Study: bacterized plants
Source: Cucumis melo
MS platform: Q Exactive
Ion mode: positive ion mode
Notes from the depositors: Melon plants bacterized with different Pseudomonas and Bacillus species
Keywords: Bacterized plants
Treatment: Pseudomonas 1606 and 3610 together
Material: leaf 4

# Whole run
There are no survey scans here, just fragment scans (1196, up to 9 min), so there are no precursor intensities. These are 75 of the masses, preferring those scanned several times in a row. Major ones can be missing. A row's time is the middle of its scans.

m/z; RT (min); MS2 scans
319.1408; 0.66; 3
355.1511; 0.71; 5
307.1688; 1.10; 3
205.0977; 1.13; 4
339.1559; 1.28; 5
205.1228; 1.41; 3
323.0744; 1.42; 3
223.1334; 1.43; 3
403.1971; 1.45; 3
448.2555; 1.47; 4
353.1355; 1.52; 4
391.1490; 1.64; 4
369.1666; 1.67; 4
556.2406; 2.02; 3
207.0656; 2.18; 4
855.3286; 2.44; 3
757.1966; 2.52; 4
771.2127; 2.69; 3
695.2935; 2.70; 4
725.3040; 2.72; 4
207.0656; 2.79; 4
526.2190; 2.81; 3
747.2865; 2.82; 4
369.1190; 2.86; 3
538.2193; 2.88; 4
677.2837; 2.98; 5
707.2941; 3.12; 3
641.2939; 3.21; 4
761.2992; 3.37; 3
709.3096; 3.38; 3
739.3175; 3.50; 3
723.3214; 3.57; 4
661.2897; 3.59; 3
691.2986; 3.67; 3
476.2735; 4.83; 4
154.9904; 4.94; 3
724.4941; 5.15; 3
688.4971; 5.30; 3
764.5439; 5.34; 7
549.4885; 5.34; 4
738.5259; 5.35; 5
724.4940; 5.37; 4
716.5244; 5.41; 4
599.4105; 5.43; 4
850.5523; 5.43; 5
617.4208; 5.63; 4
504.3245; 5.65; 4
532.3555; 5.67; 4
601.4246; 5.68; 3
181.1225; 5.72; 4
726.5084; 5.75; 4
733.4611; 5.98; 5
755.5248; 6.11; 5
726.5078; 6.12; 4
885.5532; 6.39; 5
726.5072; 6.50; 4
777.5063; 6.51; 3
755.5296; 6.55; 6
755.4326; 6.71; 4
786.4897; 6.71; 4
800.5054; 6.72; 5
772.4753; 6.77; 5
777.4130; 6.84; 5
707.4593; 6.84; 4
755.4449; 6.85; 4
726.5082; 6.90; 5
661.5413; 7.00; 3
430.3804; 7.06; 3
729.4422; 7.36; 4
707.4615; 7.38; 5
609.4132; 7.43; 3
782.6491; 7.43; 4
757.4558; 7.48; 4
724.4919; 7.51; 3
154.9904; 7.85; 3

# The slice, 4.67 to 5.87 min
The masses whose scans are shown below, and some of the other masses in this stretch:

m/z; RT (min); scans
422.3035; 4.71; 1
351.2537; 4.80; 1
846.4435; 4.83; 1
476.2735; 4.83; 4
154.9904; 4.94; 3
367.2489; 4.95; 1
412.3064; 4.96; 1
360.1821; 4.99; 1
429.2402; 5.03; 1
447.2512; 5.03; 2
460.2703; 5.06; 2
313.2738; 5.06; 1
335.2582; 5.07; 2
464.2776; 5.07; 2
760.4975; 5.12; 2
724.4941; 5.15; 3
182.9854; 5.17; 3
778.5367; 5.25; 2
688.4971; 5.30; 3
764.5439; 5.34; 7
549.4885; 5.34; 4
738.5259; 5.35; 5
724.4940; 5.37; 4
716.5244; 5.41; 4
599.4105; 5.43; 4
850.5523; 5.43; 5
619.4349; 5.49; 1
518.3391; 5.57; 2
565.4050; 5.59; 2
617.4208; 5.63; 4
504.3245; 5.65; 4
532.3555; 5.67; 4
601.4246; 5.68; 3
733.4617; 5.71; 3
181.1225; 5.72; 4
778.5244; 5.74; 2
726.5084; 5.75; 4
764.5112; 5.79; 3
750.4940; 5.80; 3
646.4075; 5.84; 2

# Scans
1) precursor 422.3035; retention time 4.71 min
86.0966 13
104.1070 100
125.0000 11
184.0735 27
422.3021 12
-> Tentative composition C21H45NO5P+. (p = 0.81).
Possible structures for C21H45NO5P [M]+ (probability): CCCCCCCCCCCCCCCC(=O)OP(=O)(O)OCC[N+](C)(C)C, p=10%; none of these, p=90%
Peak formulas, by exact mass: 86.0966: C5H12N+; 104.1070: C5H14NO+; 125.0000: C2H6O4P+; 184.0735: C5H15NO4P+; 422.3021: precursor

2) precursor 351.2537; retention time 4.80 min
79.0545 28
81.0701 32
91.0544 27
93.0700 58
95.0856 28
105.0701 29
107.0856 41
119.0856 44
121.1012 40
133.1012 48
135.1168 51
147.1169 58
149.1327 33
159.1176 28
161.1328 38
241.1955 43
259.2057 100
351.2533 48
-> Ion C21H35O4+, likely [M+H]+ of C21H34O4; structure open. (p = 0.93).
Peak formulas, by exact mass: 79.0545: C6H7+; 81.0701: C6H9+; 91.0544: C7H7+; 93.0700: C7H9+; 95.0856: C7H11+; 105.0701: C8H9+; 107.0856: C8H11+; 119.0856: C9H11+; 121.1012: C9H13+; 133.1012: C10H13+; 135.1168: C10H15+; 147.1169: C11H15+; 149.1327: C11H17+; 159.1176: C12H15+; 161.1328: C12H17+; 241.1955: C18H25+; 259.2057: C18H27O+; 351.2533: precursor

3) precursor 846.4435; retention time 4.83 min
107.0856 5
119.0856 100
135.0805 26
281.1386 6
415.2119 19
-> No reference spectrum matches. Formula: undetermined. Fragments with one fitting formula: 135.0805 C9H11O+, 119.0856 C9H11+, 107.0856 C8H11+.

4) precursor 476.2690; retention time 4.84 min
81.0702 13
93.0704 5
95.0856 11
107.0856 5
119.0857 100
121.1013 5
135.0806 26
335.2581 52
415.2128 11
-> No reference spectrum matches. Formula candidates: C23H42NO7S+ 0.69. Assuming C23H42NO7S+: assigned product ions: 335.2581 C21H35O3+, 135.0806 C9H11O+, 121.1013 C9H13+, 119.0857 C9H11+, 107.0856 C8H11+, 95.0856 C7H11+, 93.0704 C7H9+, 81.0702 C6H9+.

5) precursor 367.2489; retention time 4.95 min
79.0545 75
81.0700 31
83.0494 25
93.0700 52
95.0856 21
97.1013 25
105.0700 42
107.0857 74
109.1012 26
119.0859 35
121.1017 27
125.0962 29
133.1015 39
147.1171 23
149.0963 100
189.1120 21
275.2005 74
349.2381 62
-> A weak lead: MG 18:4;O, C21H34O5, [M+H]+. (p = 0.71).
Peak formulas, by exact mass: 79.0545: C6H7+; 81.0700: C6H9+; 83.0494: C5H7O+; 93.0700: C7H9+; 95.0856: C7H11+; 97.1013: C7H13+; 105.0700: C8H9+; 107.0857: C8H11+; 109.1012: C8H13+; 119.0859: C9H11+; 121.1017: C9H13+; 125.0962: C8H13O+; 133.1015: C10H13+; 147.1171: C11H15+; 149.0963: C10H13O+; 189.1120: C9H17O4+; 275.2005: C18H27O2+; 349.2381: C21H33O4+

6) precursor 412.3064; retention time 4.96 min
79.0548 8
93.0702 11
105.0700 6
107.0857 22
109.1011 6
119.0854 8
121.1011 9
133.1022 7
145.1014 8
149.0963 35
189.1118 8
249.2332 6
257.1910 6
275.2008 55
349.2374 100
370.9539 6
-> Ion C23H42NO5+, likely [M+NH4]+ of C23H38O5; structure open. (p = 0.80).
Peak formulas, by exact mass: 79.0548: C6H7+; 93.0702: C7H9+; 105.0700: C8H9+; 107.0857: C8H11+; 109.1011: C8H13+; 119.0854: C9H11+; 121.1011: C9H13+; 133.1022: C10H13+; 145.1014: C11H13+; 149.0963: C10H13O+; 189.1118: C9H17O4+; 349.2374: C21H33O4+

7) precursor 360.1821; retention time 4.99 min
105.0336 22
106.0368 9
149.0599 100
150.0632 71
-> Tentative composition C20H26NO5+. (p = 0.53).
Peak formulas, by exact mass: 105.0336: C7H5O+; 149.0599: C9H9O2+

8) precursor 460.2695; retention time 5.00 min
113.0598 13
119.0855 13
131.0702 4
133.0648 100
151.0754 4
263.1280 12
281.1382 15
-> Tentative composition C26H38NO6+. (p = 0.84).
Peak formulas, by exact mass: 113.0598: C6H9O2+; 119.0855: C9H11+; 131.0702: C6H11O3+; 133.0648: C9H9O+; 151.0754: C9H11O2+; 263.1280: C15H19O4+; 281.1382: C15H21O5+

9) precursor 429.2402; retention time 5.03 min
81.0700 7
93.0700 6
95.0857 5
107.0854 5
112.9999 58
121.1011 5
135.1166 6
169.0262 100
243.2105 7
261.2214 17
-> Tentative composition C22H38O6P+. This ion alone may not settle the call. (p = 0.58).
Peak formulas, by exact mass: 81.0700: C6H9+; 93.0700: C7H9+; 95.0857: C7H11+; 107.0854: C8H11+; 112.9999: CH6O4P+; 121.1011: C9H13+; 135.1166: C10H15+; 169.0262: C4H10O5P+; 243.2105: C18H27+; 261.2214: C18H29O+

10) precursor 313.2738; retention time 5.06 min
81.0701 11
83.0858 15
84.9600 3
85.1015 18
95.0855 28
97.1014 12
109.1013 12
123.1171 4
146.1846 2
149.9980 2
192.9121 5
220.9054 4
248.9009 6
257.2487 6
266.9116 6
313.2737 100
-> Probably MG 16:0, C19H38O4, as [M+H-H2O]+. (p = 0.83).
Peak formulas, by exact mass: 81.0701: C6H9+; 83.0858: C6H11+; 85.1015: C6H13+; 95.0855: C7H11+; 97.1014: C7H13+; 109.1013: C8H13+; 123.1171: C9H15+; 257.2487: C16H33O2+; 313.2737: precursor

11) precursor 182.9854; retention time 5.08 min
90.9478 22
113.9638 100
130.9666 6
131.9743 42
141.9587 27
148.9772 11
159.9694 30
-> Reads as inorganic or metal-containing ion. (p = 0.80)

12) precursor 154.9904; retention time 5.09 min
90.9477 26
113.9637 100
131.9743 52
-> Reads as inorganic or metal-containing ion. (p = 0.80)

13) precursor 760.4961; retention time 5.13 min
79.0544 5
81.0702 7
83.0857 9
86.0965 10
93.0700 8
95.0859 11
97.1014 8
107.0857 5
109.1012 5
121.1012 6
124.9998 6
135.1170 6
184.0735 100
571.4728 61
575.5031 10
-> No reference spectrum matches. Formula: undetermined. Fragments with one fitting formula: 135.1170 C10H15+, 121.1012 C9H13+, 97.1014 C7H13+, 95.0859 C7H11+, 93.0700 C7H9+, 86.0965 C5H12N+, 83.0857 C6H11+, 81.0702 C6H9+.

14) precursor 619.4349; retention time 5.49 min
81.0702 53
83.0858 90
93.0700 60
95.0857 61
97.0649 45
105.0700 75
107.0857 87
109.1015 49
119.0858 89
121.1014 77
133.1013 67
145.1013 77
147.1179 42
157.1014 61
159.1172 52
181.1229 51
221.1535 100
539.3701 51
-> Tentative composition C40H59O5+. This ion alone may not settle the call. (p = 0.52).
Peak formulas, by exact mass: 81.0702: C6H9+; 83.0858: C6H11+; 93.0700: C7H9+; 95.0857: C7H11+; 97.0649: C6H9O+; 105.0700: C8H9+; 107.0857: C8H11+; 109.1015: C8H13+; 119.0858: C9H11+; 121.1014: C9H13+; 133.1013: C10H13+; 145.1013: C11H13+; 147.1179: C11H15+; 157.1014: C12H13+; 159.1172: C12H15+; 181.1229: C11H17O2+; 221.1535: C14H21O2+

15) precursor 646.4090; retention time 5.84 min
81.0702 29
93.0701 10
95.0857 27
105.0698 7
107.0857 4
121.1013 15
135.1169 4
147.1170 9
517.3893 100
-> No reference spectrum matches. Formula candidates: C33H61NO9P+ 0.41. Fragments with one fitting formula: 147.1170 C11H15+, 121.1013 C9H13+, 105.0698 C8H9+, 95.0857 C7H11+, 93.0701 C7H9+, 81.0702 C6H9+.

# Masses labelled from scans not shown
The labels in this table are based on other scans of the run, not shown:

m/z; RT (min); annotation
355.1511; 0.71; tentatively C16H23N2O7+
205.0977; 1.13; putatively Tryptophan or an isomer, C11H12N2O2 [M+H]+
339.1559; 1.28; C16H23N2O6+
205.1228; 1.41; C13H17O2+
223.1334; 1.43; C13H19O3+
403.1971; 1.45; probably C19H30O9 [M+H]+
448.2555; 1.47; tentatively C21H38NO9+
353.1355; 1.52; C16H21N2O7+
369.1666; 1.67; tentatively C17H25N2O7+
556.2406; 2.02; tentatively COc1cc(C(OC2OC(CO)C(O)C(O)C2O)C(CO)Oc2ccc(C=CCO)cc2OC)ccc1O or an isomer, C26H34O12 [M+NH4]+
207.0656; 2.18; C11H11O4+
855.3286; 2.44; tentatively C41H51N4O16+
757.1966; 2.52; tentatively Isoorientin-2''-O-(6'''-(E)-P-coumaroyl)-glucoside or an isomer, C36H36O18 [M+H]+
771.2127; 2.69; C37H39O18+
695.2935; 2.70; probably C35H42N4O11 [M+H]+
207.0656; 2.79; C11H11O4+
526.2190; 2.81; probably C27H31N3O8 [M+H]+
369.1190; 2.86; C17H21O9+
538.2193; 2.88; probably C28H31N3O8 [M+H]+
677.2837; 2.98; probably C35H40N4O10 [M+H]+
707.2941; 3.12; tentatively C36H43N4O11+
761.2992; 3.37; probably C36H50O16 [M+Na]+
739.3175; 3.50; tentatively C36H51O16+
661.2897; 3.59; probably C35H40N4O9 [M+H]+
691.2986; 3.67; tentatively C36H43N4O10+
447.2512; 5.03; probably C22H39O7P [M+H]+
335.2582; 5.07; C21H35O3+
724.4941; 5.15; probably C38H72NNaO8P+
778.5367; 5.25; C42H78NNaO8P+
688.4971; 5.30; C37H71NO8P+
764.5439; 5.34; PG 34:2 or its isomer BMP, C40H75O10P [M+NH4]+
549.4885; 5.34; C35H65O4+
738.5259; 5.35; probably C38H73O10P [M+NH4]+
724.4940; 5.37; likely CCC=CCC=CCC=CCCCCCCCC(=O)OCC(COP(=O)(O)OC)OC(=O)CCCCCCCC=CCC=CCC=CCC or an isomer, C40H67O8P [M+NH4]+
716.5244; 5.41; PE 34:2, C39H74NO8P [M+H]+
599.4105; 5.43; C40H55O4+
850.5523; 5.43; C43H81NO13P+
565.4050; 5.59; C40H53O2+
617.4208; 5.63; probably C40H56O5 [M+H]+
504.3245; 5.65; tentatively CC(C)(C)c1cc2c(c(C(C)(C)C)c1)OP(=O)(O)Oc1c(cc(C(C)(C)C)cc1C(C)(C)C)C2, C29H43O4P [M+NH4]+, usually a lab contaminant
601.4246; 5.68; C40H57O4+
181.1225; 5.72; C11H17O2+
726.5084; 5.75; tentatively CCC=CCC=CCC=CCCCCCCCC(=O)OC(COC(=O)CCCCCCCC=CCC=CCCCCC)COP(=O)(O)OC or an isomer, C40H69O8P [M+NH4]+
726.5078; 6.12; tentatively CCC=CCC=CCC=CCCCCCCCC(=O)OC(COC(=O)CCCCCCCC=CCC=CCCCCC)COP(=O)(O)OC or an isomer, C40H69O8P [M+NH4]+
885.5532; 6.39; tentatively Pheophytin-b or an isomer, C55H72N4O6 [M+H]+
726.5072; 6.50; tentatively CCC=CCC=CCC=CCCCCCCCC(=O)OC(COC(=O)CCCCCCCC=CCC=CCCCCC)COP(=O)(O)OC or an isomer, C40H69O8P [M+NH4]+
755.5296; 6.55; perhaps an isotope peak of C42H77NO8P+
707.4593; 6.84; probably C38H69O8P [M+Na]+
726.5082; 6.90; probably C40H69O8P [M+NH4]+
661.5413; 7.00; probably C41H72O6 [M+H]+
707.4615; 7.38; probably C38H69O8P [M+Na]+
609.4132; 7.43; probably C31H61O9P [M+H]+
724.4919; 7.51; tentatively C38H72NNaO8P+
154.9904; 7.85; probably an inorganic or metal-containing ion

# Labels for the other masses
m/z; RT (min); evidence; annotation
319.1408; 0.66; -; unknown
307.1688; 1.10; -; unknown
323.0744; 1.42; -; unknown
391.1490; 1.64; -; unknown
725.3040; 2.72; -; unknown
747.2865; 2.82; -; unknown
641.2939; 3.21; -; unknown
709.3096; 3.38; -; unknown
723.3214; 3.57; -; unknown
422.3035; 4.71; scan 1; tentatively C21H45NO5P+
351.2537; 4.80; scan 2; probably C21H34O4 [M+H]+
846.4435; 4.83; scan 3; unknown
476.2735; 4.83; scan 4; unknown
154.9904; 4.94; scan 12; probably an inorganic or metal-containing ion
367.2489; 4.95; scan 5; tentatively MG 18:4;O, C21H34O5 [M+H]+
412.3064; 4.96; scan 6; probably C23H38O5 [M+NH4]+
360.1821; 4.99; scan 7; tentatively C20H26NO5+
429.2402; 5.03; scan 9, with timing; probably [M+H-H2O]+ of the molecule that gives 447.2512 (C22H39O7P)
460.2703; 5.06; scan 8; tentatively C26H38NO6+
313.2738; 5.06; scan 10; likely MG 16:0, C19H38O4 [M+H-H2O]+
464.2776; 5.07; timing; probably [M+NH4]+ of the molecule that gives 447.2512 (C22H39O7P)
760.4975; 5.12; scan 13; unknown
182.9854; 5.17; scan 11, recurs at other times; probably an inorganic or metal-containing ion (perhaps background, or a peak's tail)
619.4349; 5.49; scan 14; tentatively C40H59O5+
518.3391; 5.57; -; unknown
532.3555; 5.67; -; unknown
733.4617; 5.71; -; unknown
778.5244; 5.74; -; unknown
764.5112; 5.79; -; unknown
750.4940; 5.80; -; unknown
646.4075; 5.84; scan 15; unknown
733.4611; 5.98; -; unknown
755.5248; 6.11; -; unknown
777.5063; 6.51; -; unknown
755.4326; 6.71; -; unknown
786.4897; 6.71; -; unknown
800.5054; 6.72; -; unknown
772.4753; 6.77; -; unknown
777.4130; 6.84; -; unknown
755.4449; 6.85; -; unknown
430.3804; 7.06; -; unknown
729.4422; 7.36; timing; probably [M+2Na-H]+ of the molecule that gives 707.4615 (C38H69O8P)
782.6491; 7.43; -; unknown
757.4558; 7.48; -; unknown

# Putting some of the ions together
- At 5.03 min, 3 masses probably come from one molecule, C22H39O7P: 447.2512 [M+H]+, 464.2776 [M+NH4]+ and 429.2402 [M+H-H2O]+.
- At 7.38 min, 2 masses probably come from one molecule, C38H69O8P: 707.4615 [M+Na]+ and 729.4422 [M+2Na-H]+.